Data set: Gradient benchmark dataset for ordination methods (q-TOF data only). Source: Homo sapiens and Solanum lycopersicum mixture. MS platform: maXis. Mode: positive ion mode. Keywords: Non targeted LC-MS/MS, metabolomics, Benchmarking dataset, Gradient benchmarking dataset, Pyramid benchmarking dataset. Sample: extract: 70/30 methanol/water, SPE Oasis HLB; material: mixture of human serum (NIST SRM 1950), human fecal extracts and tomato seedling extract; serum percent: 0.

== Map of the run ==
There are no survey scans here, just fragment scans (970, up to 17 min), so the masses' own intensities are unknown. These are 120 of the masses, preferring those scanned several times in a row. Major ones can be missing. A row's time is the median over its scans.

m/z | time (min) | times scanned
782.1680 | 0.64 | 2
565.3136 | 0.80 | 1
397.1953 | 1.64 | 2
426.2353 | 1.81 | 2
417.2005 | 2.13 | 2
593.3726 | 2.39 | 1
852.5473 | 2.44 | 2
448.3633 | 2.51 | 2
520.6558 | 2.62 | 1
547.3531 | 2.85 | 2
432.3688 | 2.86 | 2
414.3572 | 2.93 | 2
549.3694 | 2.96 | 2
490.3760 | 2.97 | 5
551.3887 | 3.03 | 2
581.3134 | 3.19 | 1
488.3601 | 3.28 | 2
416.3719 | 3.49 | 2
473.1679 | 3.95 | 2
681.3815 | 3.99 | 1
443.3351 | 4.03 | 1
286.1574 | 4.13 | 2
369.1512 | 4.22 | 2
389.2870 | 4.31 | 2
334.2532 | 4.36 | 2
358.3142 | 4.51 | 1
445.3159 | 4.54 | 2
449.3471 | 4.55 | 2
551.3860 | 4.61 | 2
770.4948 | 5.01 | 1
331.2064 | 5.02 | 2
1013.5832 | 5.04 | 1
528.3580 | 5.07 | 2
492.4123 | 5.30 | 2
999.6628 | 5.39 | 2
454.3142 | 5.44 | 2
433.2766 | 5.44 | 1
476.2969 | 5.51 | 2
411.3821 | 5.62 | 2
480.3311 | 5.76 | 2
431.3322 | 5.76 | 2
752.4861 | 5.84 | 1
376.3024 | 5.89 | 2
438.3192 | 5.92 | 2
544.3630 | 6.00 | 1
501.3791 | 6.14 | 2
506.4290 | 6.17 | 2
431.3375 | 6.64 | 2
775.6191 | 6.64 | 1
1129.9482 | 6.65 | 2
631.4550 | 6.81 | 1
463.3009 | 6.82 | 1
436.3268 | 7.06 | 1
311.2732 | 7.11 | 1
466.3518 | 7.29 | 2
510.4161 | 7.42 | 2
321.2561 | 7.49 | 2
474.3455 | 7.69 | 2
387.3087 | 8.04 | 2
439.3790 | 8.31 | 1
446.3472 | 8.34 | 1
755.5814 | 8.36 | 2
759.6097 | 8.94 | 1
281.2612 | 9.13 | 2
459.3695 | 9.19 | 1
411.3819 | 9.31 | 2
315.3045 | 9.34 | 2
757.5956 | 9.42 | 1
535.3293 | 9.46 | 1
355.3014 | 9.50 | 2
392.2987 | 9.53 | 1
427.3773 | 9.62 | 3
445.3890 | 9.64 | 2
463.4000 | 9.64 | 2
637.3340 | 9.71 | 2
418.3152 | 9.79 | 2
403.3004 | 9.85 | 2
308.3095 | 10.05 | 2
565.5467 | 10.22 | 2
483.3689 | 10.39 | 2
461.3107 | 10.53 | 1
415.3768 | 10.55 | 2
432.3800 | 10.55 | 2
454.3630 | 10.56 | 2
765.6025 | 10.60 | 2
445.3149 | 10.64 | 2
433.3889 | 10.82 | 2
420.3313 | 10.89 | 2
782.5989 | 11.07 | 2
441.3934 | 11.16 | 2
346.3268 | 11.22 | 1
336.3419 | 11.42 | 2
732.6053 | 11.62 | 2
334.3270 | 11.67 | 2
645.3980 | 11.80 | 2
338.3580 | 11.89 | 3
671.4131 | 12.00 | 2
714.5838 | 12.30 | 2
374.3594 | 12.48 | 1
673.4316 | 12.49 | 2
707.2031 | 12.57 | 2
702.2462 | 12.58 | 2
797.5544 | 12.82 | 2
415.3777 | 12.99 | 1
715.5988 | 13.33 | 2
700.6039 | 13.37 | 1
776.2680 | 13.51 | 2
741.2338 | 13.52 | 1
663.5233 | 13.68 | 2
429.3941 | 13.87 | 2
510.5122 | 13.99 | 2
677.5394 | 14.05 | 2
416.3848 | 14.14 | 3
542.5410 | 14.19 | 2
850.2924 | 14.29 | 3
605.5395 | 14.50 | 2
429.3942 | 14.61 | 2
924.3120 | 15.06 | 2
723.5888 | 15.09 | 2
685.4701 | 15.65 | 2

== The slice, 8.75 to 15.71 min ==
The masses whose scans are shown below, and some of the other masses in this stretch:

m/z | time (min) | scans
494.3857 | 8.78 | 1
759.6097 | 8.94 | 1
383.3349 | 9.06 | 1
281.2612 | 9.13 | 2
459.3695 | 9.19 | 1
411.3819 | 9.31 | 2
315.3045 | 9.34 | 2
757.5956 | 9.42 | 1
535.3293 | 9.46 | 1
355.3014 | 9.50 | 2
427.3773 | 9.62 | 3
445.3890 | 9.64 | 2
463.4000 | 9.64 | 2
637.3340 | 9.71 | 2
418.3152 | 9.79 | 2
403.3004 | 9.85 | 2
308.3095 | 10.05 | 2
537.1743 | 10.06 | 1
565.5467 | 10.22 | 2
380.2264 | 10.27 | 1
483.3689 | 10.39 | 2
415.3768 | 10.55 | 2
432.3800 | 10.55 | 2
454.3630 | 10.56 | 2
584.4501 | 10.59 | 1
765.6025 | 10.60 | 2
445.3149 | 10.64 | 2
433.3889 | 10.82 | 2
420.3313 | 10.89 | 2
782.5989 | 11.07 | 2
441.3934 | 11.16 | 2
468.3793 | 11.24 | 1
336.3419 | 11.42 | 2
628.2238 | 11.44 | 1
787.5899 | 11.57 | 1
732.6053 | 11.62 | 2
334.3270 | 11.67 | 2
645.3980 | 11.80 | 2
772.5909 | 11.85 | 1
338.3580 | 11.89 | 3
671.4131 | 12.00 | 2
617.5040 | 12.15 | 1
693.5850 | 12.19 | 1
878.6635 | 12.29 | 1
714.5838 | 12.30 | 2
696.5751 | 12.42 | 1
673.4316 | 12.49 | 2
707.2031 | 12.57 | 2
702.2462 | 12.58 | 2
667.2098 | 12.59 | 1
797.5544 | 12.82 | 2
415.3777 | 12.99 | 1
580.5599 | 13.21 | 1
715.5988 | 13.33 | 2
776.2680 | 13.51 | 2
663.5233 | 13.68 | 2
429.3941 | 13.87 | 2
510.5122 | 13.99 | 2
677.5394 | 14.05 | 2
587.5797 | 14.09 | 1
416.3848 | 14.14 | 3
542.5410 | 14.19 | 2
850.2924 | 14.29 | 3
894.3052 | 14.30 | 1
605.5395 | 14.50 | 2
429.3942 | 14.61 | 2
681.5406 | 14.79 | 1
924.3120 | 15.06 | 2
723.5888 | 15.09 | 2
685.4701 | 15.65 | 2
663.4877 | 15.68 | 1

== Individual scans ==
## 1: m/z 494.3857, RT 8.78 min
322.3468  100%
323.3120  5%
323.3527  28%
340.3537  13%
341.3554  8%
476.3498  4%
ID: Tentative composition C29H52NO5+. Another ion of the same compound would help confirm this.

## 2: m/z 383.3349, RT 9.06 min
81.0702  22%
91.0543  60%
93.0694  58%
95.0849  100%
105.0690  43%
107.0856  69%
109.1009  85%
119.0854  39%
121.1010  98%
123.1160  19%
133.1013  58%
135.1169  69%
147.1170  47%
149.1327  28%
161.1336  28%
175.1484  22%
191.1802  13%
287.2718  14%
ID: The ion is C27H43O+. Likely class: Steroids and steroid derivatives.
Possible structures for C27H46O3 [M+H-2H2O]+ (probability):
0.06 Dihydroxycholesterol, CC(CCCC(C)C1CCC2C3CC=C4CC(O)CCC4(C)C3CCC12C)C(O)O
0.04 CC(CCCC(C)C1CCC2C3CC=C4CC(O)CCC4(C)C3CCC12C)COO
0.90 other

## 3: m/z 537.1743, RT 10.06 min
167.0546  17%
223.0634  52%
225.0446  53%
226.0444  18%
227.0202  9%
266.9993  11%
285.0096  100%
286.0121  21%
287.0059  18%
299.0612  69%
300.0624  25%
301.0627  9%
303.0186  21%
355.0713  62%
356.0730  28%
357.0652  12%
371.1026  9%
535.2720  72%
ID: Reads as siloxane background ion.

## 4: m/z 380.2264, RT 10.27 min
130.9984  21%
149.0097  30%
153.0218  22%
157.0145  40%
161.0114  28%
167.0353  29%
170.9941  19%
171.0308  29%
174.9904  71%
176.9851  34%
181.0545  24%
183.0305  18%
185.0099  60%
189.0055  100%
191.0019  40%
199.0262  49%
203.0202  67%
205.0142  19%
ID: Reads as metal adduct ion.

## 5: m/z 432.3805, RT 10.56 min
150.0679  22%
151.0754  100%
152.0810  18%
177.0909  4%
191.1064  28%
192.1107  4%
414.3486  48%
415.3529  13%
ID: Tentative composition C28H50NO2+. Likely class: Prenol lipids. This scan alone may not settle the call.

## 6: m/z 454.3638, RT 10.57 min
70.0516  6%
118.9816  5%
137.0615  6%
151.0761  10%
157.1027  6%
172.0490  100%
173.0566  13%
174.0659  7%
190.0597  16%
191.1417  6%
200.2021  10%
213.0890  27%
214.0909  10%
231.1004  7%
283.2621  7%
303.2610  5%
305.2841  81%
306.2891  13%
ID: Tentative composition C28H49NNaO2+. Another ion of the same compound would help confirm this.

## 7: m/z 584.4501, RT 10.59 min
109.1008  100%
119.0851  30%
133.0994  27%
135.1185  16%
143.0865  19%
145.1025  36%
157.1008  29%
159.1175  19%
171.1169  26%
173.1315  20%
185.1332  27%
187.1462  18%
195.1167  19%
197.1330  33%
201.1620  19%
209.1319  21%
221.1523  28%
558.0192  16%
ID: Ion C40H58NO2+, likely [M+NH4]+ of C40H54O2; structure open. Likely class: Prenol lipids.

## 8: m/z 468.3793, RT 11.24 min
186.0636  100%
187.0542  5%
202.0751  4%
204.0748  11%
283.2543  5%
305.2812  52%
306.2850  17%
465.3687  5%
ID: Tentative composition C29H51NNaO2+. Another ion of the same compound would help confirm this.

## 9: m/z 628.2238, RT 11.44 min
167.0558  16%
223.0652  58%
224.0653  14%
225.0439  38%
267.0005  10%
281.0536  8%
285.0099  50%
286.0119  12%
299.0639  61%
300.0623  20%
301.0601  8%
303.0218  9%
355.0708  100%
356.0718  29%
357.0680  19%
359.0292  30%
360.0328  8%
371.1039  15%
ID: Reads as siloxane background ion.

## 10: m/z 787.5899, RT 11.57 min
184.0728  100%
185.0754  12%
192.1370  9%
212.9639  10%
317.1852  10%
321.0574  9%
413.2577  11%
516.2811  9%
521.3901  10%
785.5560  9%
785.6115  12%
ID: Tentative composition C43H84N2O8P+.

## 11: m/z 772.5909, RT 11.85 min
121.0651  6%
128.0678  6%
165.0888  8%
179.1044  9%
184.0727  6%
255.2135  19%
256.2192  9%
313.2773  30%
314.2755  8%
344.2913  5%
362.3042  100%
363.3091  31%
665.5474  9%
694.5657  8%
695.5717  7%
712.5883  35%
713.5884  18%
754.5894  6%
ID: Tentative composition C43H83NO8P+. This scan alone may not settle the call.
Possible structures for C43H82NO8P [M+H]+ (probability):
0.15 CCCCCC=CCC=CCCCCCCCCCCCC(=O)NCCOP(=O)(O)OCC(O)COC(=O)CCCCCCCCCCCCCCC
0.05 CCCCCC=CCC=CCCCCCCCCCC(=O)NCCOP(=O)(O)OCC(O)COC(=O)CCCCCCCCCCCCCCCCC
0.03 CCCCCC=CCC=CCCCCCCCC(=O)NCCOP(=O)(O)OCC(O)COC(=O)CCCCCCCCCCCCCCCCCCC
0.77 other

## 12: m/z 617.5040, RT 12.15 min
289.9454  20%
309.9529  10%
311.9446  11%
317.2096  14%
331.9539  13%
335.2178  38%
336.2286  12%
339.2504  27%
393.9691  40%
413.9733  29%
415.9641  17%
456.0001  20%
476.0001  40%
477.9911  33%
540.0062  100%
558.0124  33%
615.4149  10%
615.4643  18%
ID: Tentative composition C39H67O5+. The selected precursor is its M+2 isotope peak.

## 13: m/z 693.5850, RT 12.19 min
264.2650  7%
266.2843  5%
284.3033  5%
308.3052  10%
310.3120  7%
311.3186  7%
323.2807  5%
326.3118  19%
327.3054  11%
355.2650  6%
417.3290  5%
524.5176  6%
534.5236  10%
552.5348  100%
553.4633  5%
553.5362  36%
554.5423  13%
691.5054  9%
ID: Reads as inorganic or metal-containing ion. This scan alone may not settle the call.

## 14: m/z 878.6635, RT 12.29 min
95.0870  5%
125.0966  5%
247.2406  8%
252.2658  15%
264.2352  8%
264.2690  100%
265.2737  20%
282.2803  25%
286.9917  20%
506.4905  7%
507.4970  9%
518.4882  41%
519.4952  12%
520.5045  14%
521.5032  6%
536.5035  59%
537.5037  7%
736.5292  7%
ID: Probably Hex2Cer 35:0;O2, C47H91NO13, as [M+H]+.

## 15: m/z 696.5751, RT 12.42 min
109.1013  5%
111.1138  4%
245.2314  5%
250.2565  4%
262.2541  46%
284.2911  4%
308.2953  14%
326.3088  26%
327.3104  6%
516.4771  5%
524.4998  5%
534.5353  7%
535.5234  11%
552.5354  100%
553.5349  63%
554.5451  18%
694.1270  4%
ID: Tentative composition C41H78NO7+. This scan alone may not settle the call.

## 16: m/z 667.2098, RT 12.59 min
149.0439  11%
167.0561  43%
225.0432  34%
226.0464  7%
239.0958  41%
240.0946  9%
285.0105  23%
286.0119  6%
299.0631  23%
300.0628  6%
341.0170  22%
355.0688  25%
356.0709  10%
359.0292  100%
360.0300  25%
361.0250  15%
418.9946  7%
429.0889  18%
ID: Reads as siloxane background ion.

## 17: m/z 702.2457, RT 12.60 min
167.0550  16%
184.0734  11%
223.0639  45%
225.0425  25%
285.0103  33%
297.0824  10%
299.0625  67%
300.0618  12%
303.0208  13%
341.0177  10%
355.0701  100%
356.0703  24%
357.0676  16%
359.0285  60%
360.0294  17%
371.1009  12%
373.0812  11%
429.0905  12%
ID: Reads as siloxane background ion.

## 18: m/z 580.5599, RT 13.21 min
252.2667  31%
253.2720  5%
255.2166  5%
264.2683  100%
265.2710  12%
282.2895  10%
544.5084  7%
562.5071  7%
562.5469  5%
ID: Probably Cer 37:1;O2, C37H73NO3, as [M+H]+.

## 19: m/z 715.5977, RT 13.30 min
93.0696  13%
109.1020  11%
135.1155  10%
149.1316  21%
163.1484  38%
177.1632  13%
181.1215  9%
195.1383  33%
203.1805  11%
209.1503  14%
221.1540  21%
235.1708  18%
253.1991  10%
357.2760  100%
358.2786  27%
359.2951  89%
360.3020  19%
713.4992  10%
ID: Tentative composition C44H79N2O5+.

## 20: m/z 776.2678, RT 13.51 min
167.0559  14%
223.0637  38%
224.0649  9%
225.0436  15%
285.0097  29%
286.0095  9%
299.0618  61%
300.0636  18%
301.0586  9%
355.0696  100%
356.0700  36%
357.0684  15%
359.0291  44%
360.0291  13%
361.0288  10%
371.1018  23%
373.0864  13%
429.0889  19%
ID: Reads as siloxane background ion.

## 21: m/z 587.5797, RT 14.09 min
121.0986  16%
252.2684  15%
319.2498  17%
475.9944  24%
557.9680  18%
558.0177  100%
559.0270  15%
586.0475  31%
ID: The ion is C37H76N2NaO+. Another ion of the same compound would help confirm this.

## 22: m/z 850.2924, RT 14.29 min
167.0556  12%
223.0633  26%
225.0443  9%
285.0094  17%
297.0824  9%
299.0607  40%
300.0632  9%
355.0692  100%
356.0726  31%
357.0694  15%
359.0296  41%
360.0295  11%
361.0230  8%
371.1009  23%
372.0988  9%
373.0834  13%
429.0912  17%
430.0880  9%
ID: Reads as siloxane background ion.

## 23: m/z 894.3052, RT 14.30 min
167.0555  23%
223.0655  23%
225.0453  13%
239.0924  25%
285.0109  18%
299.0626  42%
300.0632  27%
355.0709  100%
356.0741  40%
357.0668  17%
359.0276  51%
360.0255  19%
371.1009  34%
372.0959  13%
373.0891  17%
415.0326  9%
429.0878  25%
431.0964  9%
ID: Reads as siloxane background ion.

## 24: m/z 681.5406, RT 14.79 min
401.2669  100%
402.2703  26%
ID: Tentative composition C44H73O5+. This scan alone may not settle the call.

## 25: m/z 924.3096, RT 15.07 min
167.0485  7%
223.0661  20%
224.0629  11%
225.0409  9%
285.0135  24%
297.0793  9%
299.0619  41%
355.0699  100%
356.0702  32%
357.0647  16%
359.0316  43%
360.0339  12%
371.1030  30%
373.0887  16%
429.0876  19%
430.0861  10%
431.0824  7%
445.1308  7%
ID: Reads as siloxane background ion.

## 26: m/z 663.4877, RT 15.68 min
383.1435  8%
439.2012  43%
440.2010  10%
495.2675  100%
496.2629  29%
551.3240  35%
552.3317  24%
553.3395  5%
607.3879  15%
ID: Tentative composition C36H68N2NaO7+. Another ion of the same compound would help confirm this. Much of the strong signal is not assigned to this ion.

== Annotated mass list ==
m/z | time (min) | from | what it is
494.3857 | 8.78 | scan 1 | tentatively C29H52NO5+
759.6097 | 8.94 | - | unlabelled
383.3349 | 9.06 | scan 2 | C27H43O+
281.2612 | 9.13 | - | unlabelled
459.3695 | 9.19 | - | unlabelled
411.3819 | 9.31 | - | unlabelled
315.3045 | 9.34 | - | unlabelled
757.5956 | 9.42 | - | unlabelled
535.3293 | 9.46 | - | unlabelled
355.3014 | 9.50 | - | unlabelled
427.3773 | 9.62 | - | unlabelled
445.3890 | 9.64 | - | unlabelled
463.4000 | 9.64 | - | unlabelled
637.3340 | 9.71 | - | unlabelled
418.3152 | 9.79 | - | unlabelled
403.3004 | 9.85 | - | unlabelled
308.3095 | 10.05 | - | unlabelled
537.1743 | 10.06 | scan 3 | probably a siloxane background ion
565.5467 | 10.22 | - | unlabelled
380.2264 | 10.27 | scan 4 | probably a metal adduct ion
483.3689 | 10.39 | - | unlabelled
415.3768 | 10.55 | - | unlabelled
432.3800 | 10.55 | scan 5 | tentatively C28H50NO2+
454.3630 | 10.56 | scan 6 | tentatively C28H49NNaO2+
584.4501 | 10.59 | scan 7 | probably C40H54O2 [M+NH4]+
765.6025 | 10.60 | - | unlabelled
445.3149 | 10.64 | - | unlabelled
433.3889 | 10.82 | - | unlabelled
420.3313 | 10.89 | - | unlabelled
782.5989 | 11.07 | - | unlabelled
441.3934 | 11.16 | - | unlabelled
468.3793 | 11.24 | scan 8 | tentatively C29H51NNaO2+
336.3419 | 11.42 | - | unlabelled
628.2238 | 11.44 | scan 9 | probably a siloxane background ion
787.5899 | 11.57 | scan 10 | tentatively C43H84N2O8P+
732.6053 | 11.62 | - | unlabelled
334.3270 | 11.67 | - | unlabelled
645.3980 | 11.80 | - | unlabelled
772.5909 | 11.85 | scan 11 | tentatively C43H83NO8P+
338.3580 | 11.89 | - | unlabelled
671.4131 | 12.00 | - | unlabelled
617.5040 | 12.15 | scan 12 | perhaps an isotope peak of C39H67O5+
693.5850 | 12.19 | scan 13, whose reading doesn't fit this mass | unlabelled
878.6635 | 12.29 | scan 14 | likely Hex2Cer 35:0;O2, C47H91NO13 [M+H]+
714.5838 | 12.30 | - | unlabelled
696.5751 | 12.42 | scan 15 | tentatively C41H78NO7+
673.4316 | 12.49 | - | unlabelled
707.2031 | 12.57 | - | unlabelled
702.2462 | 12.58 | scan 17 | probably a siloxane background ion
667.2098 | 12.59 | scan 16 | probably a siloxane background ion
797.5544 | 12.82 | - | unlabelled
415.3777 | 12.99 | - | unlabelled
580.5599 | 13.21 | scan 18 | likely Cer 37:1;O2, C37H73NO3 [M+H]+
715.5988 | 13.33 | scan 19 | tentatively C44H79N2O5+
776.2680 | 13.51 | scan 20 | probably a siloxane background ion
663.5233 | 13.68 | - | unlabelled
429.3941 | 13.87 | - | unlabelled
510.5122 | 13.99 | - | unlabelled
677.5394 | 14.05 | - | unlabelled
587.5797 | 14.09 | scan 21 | probably C37H76N2NaO+
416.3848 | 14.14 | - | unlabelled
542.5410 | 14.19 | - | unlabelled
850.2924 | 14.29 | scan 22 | probably a siloxane background ion
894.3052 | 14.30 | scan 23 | probably a siloxane background ion
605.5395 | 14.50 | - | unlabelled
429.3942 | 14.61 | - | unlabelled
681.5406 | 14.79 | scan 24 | tentatively C44H73O5+
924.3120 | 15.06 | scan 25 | probably a siloxane background ion
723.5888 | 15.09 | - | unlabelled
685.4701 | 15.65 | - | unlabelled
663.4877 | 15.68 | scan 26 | tentatively C36H68N2NaO7+ (the spectrum may be mixed)